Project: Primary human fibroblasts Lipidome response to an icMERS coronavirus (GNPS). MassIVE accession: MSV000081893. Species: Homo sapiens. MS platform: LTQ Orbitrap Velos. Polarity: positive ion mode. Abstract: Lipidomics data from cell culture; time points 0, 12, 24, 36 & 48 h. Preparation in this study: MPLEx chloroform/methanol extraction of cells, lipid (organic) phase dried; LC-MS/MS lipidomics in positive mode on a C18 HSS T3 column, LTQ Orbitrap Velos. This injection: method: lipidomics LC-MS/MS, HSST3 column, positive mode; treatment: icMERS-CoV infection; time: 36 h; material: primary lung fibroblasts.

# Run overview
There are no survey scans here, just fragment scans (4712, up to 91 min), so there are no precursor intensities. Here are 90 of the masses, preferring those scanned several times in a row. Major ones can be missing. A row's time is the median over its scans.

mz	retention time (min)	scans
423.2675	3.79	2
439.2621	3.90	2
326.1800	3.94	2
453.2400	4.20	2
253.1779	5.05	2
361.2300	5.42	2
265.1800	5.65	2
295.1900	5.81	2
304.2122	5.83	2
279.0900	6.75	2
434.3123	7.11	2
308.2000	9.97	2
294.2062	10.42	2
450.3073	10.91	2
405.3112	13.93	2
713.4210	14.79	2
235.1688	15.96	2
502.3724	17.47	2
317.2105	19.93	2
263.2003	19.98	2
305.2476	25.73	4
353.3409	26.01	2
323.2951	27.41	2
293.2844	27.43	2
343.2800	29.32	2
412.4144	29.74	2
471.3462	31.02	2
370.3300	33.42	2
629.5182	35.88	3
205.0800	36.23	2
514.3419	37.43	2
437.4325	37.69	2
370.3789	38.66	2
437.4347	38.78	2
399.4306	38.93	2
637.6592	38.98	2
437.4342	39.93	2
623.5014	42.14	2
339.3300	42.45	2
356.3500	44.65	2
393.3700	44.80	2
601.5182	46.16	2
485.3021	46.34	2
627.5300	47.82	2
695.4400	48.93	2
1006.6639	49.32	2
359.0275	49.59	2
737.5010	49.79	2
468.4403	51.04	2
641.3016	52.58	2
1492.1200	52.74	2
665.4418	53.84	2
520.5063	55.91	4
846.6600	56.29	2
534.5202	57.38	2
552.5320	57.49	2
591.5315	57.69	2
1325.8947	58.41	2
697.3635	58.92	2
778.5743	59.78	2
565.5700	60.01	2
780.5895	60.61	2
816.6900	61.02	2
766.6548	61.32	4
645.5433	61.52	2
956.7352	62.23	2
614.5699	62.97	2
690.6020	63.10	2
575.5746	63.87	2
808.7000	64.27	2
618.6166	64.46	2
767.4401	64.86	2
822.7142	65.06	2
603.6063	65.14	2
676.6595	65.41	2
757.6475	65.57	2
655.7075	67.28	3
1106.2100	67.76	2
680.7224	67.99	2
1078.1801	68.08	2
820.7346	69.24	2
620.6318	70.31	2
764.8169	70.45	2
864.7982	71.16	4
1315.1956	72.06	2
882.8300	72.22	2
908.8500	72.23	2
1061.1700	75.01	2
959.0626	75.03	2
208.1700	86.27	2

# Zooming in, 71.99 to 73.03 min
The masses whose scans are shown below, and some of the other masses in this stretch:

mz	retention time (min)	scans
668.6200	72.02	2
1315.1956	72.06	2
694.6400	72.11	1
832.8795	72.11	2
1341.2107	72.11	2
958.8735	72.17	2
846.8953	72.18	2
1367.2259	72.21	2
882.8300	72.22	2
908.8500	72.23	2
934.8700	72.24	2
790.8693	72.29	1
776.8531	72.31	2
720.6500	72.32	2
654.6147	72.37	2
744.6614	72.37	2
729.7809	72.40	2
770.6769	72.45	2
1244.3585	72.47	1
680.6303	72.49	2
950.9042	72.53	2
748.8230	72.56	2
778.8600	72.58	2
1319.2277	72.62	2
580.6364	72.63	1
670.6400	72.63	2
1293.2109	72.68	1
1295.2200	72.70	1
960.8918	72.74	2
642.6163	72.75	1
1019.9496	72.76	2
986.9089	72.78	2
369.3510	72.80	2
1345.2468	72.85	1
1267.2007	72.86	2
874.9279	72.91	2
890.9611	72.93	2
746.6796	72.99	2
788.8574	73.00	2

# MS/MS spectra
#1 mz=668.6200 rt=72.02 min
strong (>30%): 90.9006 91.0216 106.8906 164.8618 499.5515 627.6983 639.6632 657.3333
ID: Best ion formula, uncertain: C41H82NO5+. A better scan would help confirm this.

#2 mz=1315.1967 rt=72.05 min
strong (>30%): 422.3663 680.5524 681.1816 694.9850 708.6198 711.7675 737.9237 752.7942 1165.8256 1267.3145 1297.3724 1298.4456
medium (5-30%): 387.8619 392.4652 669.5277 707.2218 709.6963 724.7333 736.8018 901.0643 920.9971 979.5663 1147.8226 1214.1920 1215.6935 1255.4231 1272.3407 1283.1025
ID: Best ion formula, uncertain: C90H156NO4+. Another ion of the same compound would help confirm this. Much of the strong signal is not assigned to this ion.

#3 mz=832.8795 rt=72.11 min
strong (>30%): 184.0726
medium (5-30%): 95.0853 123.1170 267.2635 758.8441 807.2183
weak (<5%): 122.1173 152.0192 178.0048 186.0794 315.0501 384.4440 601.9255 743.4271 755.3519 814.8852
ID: By mass alone: 123.1170 C9H15+, 95.0853 C7H11+.

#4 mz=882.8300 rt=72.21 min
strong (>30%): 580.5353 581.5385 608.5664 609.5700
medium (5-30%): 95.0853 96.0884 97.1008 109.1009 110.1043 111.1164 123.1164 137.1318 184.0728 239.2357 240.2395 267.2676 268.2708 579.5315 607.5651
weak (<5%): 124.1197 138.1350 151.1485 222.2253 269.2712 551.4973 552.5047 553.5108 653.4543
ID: By mass alone: 123.1164 C9H15+, 111.1164 C8H15+, 109.1009 C8H13+, 97.1008 C7H13+, 95.0853 C7H11+.

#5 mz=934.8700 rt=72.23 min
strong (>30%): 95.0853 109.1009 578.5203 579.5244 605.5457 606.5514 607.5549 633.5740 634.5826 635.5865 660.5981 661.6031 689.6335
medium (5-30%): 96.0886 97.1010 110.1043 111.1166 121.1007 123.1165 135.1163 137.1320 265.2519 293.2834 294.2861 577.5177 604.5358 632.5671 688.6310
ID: By mass alone: 137.1320 C10H17+, 135.1163 C10H15+, 123.1165 C9H15+, 121.1007 C9H13+, 111.1166 C8H15+, 109.1009 C8H13+, 97.1010 C7H13+, 95.0853 C7H11+.

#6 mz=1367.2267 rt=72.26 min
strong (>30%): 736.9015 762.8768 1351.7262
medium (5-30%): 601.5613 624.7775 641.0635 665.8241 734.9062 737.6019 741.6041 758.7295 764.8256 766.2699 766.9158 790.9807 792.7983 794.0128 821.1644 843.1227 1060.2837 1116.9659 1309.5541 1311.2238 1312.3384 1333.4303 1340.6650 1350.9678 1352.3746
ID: Best ion formula, uncertain: C94H160NO4+. Another ion of the same compound would help confirm this. Much of the strong signal is not assigned to this ion.

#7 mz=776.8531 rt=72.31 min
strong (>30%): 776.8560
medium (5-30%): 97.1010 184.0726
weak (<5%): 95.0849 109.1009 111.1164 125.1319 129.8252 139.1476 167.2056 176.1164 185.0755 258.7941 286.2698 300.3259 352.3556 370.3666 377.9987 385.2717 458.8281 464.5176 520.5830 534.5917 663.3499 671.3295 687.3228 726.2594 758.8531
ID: By mass alone: 139.1476 C10H19+, 125.1319 C9H17+, 111.1164 C8H15+, 97.1010 C7H13+.

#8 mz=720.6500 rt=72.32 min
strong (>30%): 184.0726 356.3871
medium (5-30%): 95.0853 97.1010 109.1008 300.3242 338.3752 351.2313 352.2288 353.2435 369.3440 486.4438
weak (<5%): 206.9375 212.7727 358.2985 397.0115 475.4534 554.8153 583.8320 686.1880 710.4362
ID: By mass alone: 109.1008 C8H13+, 97.1010 C7H13+, 95.0853 C7H11+.

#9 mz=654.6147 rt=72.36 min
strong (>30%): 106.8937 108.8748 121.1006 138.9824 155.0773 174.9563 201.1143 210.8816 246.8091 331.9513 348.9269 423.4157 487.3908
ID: Best ion formula, uncertain: C44H80NO2+. A better scan would help confirm this.

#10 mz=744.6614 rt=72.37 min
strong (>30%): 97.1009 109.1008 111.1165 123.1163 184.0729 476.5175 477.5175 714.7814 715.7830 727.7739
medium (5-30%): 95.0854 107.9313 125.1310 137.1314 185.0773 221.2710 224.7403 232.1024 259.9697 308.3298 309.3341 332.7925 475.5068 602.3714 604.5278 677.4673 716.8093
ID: By mass alone: 125.1310 C9H17+, 111.1165 C8H15+, 109.1008 C8H13+, 97.1009 C7H13+, 95.0854 C7H11+.

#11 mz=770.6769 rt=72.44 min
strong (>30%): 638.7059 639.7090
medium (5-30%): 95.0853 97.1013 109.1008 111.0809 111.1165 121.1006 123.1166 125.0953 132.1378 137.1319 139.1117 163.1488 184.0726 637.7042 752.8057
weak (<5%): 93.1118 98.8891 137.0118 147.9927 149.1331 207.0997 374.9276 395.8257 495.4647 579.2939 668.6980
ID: By mass alone: 163.1488 C12H19+, 137.1319 C10H17+, 132.1378 C7H18NO+, 123.1166 C9H15+, 111.1165 C8H15+, 109.1008 C8H13+, 97.1013 C7H13+, 95.0853 C7H11+.

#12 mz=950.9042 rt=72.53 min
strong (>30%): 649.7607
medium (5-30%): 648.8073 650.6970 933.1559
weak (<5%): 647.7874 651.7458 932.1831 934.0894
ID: Best ion formula, uncertain: C60H118NO6+. The selected precursor is its M+2 isotope peak.

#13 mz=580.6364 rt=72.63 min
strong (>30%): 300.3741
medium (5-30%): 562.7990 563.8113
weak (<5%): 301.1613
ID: Ion formula C39H82NO+; adduct and structure open. A better scan would help confirm this.

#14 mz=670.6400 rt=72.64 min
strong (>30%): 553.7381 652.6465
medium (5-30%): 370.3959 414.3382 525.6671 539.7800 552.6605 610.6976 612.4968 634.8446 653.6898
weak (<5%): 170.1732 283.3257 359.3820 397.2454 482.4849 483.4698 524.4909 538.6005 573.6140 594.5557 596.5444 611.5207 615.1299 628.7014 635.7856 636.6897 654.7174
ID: Reads as inorganic or metal-containing ion. A better scan would help confirm this. Estimated probability 0.76.

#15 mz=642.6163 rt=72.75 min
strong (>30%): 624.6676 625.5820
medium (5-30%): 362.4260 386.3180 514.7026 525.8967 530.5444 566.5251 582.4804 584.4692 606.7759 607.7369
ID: Best ion formula, uncertain: C43H80NO2+. A better scan would help confirm this.

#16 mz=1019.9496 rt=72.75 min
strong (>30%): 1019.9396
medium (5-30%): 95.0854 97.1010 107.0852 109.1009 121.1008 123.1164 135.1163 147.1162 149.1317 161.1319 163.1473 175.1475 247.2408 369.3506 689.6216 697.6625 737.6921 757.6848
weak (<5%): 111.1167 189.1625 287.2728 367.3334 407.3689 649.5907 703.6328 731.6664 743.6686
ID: By mass alone: 161.1319 C12H17+, 135.1163 C10H15+, 123.1164 C9H15+, 121.1008 C9H13+, 111.1167 C8H15+, 109.1009 C8H13+, 107.0852 C8H11+, 97.1010 C7H13+, 95.0854 C7H11+.

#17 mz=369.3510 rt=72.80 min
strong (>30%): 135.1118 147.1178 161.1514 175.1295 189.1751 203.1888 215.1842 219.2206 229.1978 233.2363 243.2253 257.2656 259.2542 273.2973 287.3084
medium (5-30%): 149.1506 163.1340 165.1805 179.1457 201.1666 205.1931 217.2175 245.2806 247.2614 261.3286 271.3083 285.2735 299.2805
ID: Ion formula C27H45+; adduct and structure open. A better scan would help confirm this. Much of the strong signal is not assigned to this ion.

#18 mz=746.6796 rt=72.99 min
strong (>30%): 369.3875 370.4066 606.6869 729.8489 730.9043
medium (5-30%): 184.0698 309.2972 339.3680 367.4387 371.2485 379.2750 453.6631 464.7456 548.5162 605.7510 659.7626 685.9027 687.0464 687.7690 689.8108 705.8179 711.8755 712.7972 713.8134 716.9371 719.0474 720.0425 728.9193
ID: Best ion formula, uncertain: C51H88NO2+. A better scan would help confirm this.

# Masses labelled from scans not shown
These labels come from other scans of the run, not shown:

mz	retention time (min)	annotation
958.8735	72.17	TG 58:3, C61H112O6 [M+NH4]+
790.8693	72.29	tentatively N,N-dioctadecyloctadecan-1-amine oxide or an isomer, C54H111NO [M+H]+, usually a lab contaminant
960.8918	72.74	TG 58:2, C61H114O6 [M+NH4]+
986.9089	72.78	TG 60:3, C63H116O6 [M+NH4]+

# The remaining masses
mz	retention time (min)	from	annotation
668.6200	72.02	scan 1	tentatively C41H82NO5+
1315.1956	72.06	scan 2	tentatively C90H156NO4+ (the spectrum may be mixed)
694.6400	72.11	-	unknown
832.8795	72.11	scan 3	unknown
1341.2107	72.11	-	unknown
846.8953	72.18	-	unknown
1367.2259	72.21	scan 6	tentatively C94H160NO4+ (the spectrum may be mixed)
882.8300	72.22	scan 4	unknown
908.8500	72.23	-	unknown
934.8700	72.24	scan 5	unknown
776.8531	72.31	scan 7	unknown
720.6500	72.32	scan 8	unknown
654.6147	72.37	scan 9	tentatively C44H80NO2+
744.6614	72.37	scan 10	unknown
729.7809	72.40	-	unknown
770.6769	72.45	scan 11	unknown
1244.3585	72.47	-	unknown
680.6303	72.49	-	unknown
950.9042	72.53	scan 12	perhaps an isotope peak of C60H118NO6+
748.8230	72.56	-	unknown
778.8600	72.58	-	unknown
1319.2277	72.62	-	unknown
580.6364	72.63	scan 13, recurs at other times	probably C39H82NO+ (perhaps background, or a peak's tail)
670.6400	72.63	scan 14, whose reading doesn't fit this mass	unknown
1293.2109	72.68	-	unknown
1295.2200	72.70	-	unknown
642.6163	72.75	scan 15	tentatively C43H80NO2+
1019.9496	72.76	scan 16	unknown
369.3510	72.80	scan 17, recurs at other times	probably C27H45+ (the spectrum may be mixed) (perhaps background, or a peak's tail)
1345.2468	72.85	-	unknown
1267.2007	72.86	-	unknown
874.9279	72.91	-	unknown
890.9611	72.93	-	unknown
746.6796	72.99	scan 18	tentatively C51H88NO2+
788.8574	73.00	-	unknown